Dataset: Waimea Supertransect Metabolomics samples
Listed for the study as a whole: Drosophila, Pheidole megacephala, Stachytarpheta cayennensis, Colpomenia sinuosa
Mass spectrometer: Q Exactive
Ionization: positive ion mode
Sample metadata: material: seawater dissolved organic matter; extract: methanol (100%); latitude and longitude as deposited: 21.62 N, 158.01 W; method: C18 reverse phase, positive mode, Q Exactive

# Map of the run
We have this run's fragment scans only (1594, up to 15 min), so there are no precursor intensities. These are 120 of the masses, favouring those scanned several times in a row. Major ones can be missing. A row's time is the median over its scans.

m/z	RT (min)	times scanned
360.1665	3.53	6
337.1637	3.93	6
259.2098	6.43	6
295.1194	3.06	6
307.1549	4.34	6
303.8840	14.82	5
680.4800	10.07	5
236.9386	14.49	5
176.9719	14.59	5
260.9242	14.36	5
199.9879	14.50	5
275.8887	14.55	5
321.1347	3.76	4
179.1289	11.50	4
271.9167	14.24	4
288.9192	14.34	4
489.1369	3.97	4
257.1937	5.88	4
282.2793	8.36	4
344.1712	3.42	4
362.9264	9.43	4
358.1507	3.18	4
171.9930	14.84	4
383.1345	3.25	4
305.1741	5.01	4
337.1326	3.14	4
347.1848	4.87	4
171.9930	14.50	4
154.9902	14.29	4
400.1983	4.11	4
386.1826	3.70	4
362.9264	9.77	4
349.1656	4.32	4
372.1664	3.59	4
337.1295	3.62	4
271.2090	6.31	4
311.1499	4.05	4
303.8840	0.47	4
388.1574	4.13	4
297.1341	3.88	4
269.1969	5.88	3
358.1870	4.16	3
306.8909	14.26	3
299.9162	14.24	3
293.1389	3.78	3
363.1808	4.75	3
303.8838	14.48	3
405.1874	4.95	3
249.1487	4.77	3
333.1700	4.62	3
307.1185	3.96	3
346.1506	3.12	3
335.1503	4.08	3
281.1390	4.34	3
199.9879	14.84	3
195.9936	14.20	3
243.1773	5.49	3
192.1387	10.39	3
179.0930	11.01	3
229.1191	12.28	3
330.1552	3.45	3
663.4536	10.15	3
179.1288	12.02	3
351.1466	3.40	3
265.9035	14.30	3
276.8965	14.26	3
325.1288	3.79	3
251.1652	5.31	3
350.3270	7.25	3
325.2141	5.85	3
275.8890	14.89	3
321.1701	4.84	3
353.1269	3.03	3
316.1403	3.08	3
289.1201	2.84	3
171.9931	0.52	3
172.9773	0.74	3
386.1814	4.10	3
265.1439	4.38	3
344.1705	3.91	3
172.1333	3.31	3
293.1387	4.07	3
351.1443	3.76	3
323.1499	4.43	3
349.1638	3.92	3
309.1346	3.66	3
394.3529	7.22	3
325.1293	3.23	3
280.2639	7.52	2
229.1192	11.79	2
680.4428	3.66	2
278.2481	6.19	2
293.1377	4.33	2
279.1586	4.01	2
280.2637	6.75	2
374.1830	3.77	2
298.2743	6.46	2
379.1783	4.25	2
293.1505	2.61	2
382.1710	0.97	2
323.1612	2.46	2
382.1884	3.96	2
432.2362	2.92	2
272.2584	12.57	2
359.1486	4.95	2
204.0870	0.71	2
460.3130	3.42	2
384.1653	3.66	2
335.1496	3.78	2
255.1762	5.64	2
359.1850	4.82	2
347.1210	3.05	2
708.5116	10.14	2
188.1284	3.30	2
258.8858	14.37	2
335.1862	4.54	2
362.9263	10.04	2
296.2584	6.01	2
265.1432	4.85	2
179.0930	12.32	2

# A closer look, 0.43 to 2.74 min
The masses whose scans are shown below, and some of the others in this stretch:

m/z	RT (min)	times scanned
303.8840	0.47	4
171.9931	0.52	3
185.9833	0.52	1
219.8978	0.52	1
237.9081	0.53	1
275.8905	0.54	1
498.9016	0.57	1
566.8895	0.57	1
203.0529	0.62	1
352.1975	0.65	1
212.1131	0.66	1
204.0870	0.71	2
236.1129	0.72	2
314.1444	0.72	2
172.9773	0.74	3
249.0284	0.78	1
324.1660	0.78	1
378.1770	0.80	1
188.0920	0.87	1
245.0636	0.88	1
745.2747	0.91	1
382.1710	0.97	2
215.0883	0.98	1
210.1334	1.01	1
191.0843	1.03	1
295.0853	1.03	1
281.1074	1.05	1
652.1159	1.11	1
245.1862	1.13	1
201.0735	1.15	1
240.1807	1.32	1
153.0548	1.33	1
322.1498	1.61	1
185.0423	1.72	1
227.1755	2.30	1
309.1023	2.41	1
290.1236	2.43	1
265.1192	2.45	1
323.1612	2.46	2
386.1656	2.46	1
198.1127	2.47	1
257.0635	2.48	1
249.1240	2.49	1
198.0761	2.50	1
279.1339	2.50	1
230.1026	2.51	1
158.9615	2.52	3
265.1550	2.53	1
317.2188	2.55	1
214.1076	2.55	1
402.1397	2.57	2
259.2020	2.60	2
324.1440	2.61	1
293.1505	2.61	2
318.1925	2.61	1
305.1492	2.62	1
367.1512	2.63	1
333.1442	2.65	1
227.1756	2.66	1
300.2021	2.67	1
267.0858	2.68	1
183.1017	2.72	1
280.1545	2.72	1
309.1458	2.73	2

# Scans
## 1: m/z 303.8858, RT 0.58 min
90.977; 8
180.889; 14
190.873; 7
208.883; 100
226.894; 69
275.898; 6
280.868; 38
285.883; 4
Reads as inorganic or metal-containing ion.

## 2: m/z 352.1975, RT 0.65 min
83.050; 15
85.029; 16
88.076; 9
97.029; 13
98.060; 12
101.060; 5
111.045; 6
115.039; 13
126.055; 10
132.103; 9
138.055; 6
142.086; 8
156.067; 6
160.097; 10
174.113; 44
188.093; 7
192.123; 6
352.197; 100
Ion formula probably C15H30NO8+. This scan alone may not settle the call.
Peaks:
83.050 = C5H7O+
85.029 = C4H5O2+
88.076 = C4H10NO+
97.029 = C5H5O2+
98.060 = C5H8NO+
101.060 = C5H9O2+
111.045 = C6H7O2+
115.039 = C5H7O3+
126.055 = C6H8NO2+
132.103 = C6H14NO2+
138.055 = C7H8NO2+
142.086 = C7H12NO2+
156.067 = C7H10NO3+
160.097 = C7H14NO3+
174.113 = C8H16NO3+
188.093 = C8H14NO4+
192.123 = C8H18NO4+
352.197 = precursor

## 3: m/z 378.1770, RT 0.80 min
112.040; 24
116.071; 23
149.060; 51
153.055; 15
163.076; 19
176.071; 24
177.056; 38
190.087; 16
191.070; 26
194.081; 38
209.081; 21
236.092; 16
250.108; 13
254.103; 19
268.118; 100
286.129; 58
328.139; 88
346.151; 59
Likely calcium adduct ion: CaC13H33NO7Na+.

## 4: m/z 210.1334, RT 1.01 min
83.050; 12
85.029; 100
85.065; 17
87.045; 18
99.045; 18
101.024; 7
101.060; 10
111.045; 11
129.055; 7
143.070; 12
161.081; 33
Likely formula C8H16O5 ([M+NH4]+, ion C8H20NO5+). Class: Organooxygen compounds.
Peaks:
83.050 = C5H7O+
85.029 = C4H5O2+
85.065 = C5H9O+
87.045 = C4H7O2+
99.045 = C5H7O2+
101.024 = C4H5O3+
101.060 = C5H9O2+
111.045 = C6H7O2+
129.055 = C6H9O3+
143.070 = C7H11O3+
161.081 = C7H13O4+

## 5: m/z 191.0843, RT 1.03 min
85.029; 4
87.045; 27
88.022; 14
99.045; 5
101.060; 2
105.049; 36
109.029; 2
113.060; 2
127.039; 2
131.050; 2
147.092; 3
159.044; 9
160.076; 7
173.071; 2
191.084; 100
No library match. Ranked ion formulas (unconfirmed): C7H15N2O2S+ 0.69. If right, neutral C7H14N2O2S, [M+H]+. Assuming C7H15N2O2S+: peaks explained: 113.060 C6H9O2+, 105.049 C3H9N2S+, 101.060 C5H9O2+, 99.045 C5H7O2+, 88.022 C3H6NS+, 87.045 C4H7O2+, 85.029 C4H5O2+.

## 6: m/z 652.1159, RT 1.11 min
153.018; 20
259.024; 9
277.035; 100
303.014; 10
Likely formula C27H22O18 ([M+NH4]+, ion C27H26NO18+). Class: Tannins.
Peaks:
153.018 = C7H5O4+
259.024 = C13H7O6+
277.035 = C13H9O7+

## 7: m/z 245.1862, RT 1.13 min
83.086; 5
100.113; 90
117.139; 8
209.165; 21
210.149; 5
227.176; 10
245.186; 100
Likely formula C12H24N2O3 ([M+H]+, ion C12H25N2O3+).
Chance of each structure for C12H24N2O3 [M+H]+:
6-(6-aminohexylamino)-6-oxohexanoic acid, NCCCCCCNC(=O)CCCCC(=O)O (in silico), p=0.22
other, p=0.78
Peaks:
83.086 = C6H11+
100.113 = C6H14N+
117.139 = C6H17N2+
209.165 = C12H21N2O+
210.149 = C12H20NO2+
227.176 = C12H23N2O2+
245.186 = precursor

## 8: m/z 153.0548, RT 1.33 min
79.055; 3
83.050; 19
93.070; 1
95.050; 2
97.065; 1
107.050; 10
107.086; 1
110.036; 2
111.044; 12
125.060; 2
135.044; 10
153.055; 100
Composition C8H9O3+; not identified further.
Peaks:
79.055 = C6H7+
83.050 = C5H7O+
95.050 = C6H7O+
97.065 = C6H9O+
107.050 = C7H7O+
110.036 = C6H6O2+•
111.044 = C6H7O2+
125.060 = C7H9O2+
135.044 = C8H7O2+
153.055 = precursor

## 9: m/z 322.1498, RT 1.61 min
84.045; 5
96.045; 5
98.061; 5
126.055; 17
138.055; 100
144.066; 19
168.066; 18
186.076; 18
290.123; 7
Likely formula C13H23NO8 ([M+H]+, ion C13H24NO8+). Class: Organooxygen compounds.
Peaks:
84.045 = C4H6NO+
96.045 = C5H6NO+
98.061 = C5H8NO+
126.055 = C6H8NO2+
138.055 = C7H8NO2+
144.066 = C6H10NO3+
168.066 = C8H10NO3+
186.076 = C8H12NO4+
290.123 = C12H20NO7+

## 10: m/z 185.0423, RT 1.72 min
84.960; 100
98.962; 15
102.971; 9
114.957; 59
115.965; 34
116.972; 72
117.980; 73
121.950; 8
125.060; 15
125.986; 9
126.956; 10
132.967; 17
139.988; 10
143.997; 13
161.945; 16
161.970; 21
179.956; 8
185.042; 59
Reads as inorganic or metal-containing ion.

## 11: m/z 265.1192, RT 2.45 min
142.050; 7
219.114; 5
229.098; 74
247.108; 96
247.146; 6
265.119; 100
Composition C13H17N2O4+; not identified further.
Peaks:
142.050 = C6H8NO3+
219.114 = C12H15N2O2+
229.098 = C13H13N2O2+
247.108 = C13H15N2O3+
265.119 = precursor

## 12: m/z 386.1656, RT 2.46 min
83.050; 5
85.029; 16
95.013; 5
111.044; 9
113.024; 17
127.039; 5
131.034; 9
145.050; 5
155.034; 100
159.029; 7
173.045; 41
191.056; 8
Likely formula C14H24O11 ([M+NH4]+, ion C14H28NO11+). Class: Organooxygen compounds.
Peaks:
83.050 = C5H7O+
85.029 = C4H5O2+
95.013 = C5H3O2+
111.044 = C6H7O2+
113.024 = C5H5O3+
127.039 = C6H7O3+
131.034 = C5H7O4+
145.050 = C6H9O4+
155.034 = C7H7O4+
159.029 = C6H7O5+
173.045 = C7H9O5+
191.056 = C7H11O6+

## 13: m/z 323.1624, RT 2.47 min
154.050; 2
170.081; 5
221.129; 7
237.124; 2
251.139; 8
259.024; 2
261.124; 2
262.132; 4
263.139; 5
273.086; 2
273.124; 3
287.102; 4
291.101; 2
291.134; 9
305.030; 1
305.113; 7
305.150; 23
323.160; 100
Ion formula probably C16H23N2O5+. This scan alone may not settle the call.
Peaks:
154.050 = C7H8NO3+
170.081 = C8H12NO3+
221.129 = C12H17N2O2+
237.124 = C12H17N2O3+
251.139 = C13H19N2O3+
261.124 = C14H17N2O3+
262.132 = C14H18N2O3+•
263.139 = C14H19N2O3+
273.124 = C15H17N2O3+
291.134 = C15H19N2O4+
305.150 = C16H21N2O4+
323.160 = precursor

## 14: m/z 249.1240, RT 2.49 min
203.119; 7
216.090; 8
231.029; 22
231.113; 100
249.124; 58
Composition C13H17N2O3+; not identified further.
Peaks:
203.119 = C12H15N2O+
231.113 = C13H15N2O2+
249.124 = precursor

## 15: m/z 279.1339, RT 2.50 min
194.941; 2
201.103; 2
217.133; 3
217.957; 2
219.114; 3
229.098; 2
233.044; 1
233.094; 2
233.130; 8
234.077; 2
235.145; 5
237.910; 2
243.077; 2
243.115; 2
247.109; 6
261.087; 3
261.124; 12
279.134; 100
Likely formula C14H18N2O4 ([M+H]+, ion C14H19N2O4+).
Peaks:
201.103 = C12H13N2O+
217.133 = C13H17N2O+
219.114 = C12H15N2O2+
229.098 = C13H13N2O2+
233.094 = C12H13N2O3+
233.130 = C13H17N2O2+
234.077 = C12H12NO4+
235.145 = C13H19N2O2+
243.115 = C14H15N2O2+
247.109 = C13H15N2O3+
261.124 = C14H17N2O3+
279.134 = precursor

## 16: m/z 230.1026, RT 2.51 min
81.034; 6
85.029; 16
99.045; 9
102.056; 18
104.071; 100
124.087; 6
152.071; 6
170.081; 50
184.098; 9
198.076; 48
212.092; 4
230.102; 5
Likely formula C10H15NO5 ([M+H]+, ion C10H16NO5+). Class: Carboxylic acids and derivatives.
Peaks:
81.034 = C5H5O+
85.029 = C4H5O2+
99.045 = C5H7O2+
102.056 = C4H8NO2+
104.071 = C4H10NO2+
152.071 = C8H10NO2+
170.081 = C8H12NO3+
184.098 = C9H14NO3+
198.076 = C9H12NO4+
212.092 = C10H14NO4+
230.102 = precursor

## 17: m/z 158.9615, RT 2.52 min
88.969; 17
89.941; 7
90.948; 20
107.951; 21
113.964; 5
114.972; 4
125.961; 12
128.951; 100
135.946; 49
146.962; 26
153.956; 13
Reads as salt cluster ion.

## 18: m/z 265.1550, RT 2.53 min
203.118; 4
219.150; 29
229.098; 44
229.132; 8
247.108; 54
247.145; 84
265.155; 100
Composition C14H21N2O3+; not identified further.
Peaks:
203.118 = C12H15N2O+
219.150 = C13H19N2O+
247.145 = C14H19N2O2+
265.155 = precursor

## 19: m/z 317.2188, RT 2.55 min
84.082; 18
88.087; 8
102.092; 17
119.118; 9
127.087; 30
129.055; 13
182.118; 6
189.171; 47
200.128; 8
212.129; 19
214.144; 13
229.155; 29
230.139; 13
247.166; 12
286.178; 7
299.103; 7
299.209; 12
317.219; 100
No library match. Ranked ion formulas (unconfirmed): C14H29N4O4+ 0.71. If right, neutral C14H28N4O4, [M+H]+. Assuming C14H29N4O4+: assigned ions: 299.209 C14H27N4O3+, 286.178 C13H24N3O4+, 247.166 C11H23N2O4+, 230.139 C11H20NO4+, 229.155 C11H21N2O3+, 214.144 C11H20NO3+, 212.129 C11H18NO3+, 200.128 C10H18NO3+, 189.171 C8H21N4O+, 182.118 C10H16NO2+, 129.055 C6H9O3+, 127.087 C6H11N2O+, 119.118 C5H15N2O+, 102.092 C5H12NO+, 88.087 C3H10N3+, 84.082 C5H10N+. Mass differences fit H2O to 299.209, CH5N to 286.178.

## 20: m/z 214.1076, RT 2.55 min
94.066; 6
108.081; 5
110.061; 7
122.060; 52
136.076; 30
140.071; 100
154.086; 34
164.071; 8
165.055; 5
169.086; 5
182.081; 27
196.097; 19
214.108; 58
Likely formula C10H15NO4 ([M+H]+, ion C10H16NO4+).
Peaks:
94.066 = C6H8N+
108.081 = C7H10N+
110.061 = C6H8NO+
122.060 = C7H8NO+
136.076 = C8H10NO+
140.071 = C7H10NO2+
154.086 = C8H12NO2+
164.071 = C9H10NO2+
165.055 = C9H9O3+
169.086 = C9H13O3+
182.081 = C9H12NO3+
196.097 = C10H14NO3+
214.108 = precursor

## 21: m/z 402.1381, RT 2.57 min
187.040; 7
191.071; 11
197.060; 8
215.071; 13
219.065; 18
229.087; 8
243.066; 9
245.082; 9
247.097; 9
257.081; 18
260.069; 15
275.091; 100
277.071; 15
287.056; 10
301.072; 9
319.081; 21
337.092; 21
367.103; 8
Likely formula C17H20O10 ([M+NH4]+, ion C17H24NO10+).
Peaks:
187.040 = C11H7O3+
191.071 = C11H11O3+
197.060 = C13H9O2+
215.071 = C13H11O3+
219.065 = C12H11O4+
229.087 = C14H13O3+
243.066 = C14H11O4+
245.082 = C14H13O4+
247.097 = C14H15O4+
257.081 = C15H13O4+
260.069 = C14H12O5+•
275.091 = C15H15O5+
277.071 = C14H13O6+
287.056 = C15H11O6+
301.072 = C16H13O6+
319.081 = C16H15O7+
337.092 = C16H17O8+
367.103 = C17H19O9+

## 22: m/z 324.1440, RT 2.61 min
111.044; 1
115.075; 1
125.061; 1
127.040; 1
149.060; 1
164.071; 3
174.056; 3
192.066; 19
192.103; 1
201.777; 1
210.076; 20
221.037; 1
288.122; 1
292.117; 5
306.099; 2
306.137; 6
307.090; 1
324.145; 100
Likely formula C16H21NO6 ([M+H]+, ion C16H22NO6+).
Peaks:
111.044 = C6H7O2+
115.075 = C6H11O2+
125.061 = C7H9O2+
127.040 = C6H7O3+
149.060 = C9H9O2+
164.071 = C9H10NO2+
174.056 = C10H8NO2+
192.066 = C10H10NO3+
192.103 = C11H14NO2+
210.076 = C10H12NO4+
288.122 = C16H18NO4+
292.117 = C15H18NO5+
306.137 = C16H20NO5+
324.145 = precursor

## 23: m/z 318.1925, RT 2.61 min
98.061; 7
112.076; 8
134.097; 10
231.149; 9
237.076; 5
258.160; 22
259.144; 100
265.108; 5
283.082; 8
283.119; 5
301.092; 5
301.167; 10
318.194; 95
Likely formula C16H23N5O2 ([M+H]+, ion C16H24N5O2+). Class: Carboxylic acids and derivatives.
Peaks:
98.061 = C5H8NO+
112.076 = C6H10NO+
134.097 = C9H12N+
231.149 = C14H19N2O+
258.160 = C15H20N3O+
259.144 = C15H19N2O2+
301.167 = C16H21N4O2+
318.194 = precursor

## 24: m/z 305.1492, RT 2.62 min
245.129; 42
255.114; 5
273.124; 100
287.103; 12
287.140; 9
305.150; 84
Likely formula C16H20N2O4 ([M+H]+, ion C16H21N2O4+).
Chance of each structure for C16H20N2O4 [M+H]+:
Tomaymycin, CC=C1CC2C(OC)Nc3cc(O)c(OC)cc3C(=O)N2C1, p=0.39
other, p=0.61
Peaks:
245.129 = C14H17N2O2+
255.114 = C15H15N2O2+
273.124 = C15H17N2O3+
287.140 = C16H19N2O3+
305.150 = precursor

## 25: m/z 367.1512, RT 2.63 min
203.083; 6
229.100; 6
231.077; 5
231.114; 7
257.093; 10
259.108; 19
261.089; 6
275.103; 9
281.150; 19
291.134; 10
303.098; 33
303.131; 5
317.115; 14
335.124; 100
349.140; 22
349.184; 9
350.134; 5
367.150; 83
Likely formula C17H22N2O7 ([M+H]+, ion C17H23N2O7+).
Peaks:
203.083 = C11H11N2O2+
229.100 = C13H13N2O2+
231.077 = C12H11N2O3+
231.114 = C13H15N2O2+
257.093 = C14H13N2O3+
259.108 = C14H15N2O3+
261.089 = C13H13N2O4+
275.103 = C14H15N2O4+
281.150 = C14H21N2O4+
291.134 = C15H19N2O4+
303.098 = C15H15N2O5+
317.115 = C16H17N2O5+
335.124 = C16H19N2O6+
349.140 = C17H21N2O6+
367.150 = precursor

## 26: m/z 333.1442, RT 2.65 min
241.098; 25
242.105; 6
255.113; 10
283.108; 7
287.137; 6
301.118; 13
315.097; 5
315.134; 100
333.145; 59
Likely formula C17H20N2O5 ([M+H]+, ion C17H21N2O5+).
Peaks:
241.098 = C14H13N2O2+
255.113 = C15H15N2O2+
283.108 = C16H15N2O3+
301.118 = C16H17N2O4+
315.134 = C17H19N2O4+
333.145 = precursor

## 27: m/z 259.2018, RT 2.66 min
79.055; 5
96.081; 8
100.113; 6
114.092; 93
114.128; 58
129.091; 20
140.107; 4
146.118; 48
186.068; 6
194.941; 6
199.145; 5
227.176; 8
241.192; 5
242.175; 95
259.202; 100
Likely formula C13H26N2O3 ([M+H]+, ion C13H27N2O3+).
Peaks:
79.055 = C6H7+
96.081 = C6H10N+
100.113 = C6H14N+
114.092 = C6H12NO+
114.128 = C7H16N+
129.091 = C7H13O2+
140.107 = C8H14NO+
146.118 = C7H16NO2+
199.145 = C10H19N2O2+
227.176 = C12H23N2O2+
241.192 = C13H25N2O2+
242.175 = C13H24NO3+
259.202 = precursor

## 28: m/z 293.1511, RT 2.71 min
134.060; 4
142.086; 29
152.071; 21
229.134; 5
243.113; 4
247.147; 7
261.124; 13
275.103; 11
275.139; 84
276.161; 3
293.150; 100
Likely formula C15H20N2O4 ([M+H]+, ion C15H21N2O4+). This scan alone may not settle the call.
Peaks:
134.060 = C8H8NO+
142.086 = C7H12NO2+
152.071 = C8H10NO2+
229.134 = C14H17N2O+
243.113 = C14H15N2O2+
247.147 = C14H19N2O2+
261.124 = C14H17N2O3+
275.139 = C15H19N2O3+
293.150 = precursor

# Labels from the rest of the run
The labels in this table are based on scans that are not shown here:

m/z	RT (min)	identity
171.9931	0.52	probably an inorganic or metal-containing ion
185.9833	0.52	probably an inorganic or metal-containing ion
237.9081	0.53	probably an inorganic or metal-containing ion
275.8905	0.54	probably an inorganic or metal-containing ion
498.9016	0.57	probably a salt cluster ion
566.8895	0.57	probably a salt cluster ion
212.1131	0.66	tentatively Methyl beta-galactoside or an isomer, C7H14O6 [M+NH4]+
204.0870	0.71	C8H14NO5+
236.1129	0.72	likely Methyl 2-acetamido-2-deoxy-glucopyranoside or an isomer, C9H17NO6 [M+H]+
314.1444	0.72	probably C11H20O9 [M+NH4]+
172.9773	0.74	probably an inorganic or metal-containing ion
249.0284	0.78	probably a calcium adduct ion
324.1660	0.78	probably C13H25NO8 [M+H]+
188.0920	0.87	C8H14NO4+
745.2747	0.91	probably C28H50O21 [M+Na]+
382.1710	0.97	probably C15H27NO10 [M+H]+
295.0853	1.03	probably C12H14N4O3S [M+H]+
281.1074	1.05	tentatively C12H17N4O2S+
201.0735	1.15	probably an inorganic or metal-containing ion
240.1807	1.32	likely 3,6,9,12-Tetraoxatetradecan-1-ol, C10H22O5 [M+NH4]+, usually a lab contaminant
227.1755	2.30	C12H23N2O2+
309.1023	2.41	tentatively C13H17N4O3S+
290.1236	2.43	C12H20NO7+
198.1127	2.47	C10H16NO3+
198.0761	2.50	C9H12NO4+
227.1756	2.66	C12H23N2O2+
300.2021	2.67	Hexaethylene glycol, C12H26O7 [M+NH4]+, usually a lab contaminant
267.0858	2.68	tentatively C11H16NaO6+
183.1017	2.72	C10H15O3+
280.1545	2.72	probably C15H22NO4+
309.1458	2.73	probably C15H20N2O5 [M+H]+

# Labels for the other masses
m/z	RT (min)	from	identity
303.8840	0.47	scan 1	probably an inorganic or metal-containing ion
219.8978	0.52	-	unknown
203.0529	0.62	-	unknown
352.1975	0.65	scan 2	tentatively C15H30NO8+
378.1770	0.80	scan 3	probably a calcium adduct ion
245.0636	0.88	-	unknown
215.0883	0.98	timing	probably [M+Na]+ of the molecule that gives 210.1334 (C8H16O5)
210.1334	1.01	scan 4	probably C8H16O5 [M+NH4]+
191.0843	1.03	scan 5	unknown
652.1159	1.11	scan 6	probably C27H22O18 [M+NH4]+
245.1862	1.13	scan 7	probably C12H24N2O3 [M+H]+
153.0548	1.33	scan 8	C8H9O3+
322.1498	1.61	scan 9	probably C13H23NO8 [M+H]+
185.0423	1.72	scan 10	probably an inorganic or metal-containing ion
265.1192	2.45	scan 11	C13H17N2O4+
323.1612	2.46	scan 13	tentatively C16H23N2O5+
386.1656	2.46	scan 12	probably C14H24O11 [M+NH4]+
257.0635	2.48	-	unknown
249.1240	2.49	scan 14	C13H17N2O3+
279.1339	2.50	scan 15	probably C14H18N2O4 [M+H]+
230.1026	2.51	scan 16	probably C10H15NO5 [M+H]+
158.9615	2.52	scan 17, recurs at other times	probably a salt cluster ion (perhaps background, or a peak's tail)
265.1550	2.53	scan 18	C14H21N2O3+
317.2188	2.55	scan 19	unknown
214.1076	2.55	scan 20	probably C10H15NO4 [M+H]+
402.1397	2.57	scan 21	probably C17H20O10 [M+NH4]+
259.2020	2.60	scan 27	probably C13H26N2O3 [M+H]+
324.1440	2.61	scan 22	probably C16H21NO6 [M+H]+
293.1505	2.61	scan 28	probably C15H20N2O4 [M+H]+
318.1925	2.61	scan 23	probably C16H23N5O2 [M+H]+
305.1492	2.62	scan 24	probably C16H20N2O4 [M+H]+
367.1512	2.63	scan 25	probably C17H22N2O7 [M+H]+
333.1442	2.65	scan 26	probably C17H20N2O5 [M+H]+

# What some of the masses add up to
- At 1.01 min, 2 masses probably come from one molecule, C8H16O5: 210.1334 [M+NH4]+ and 215.0883 [M+Na]+.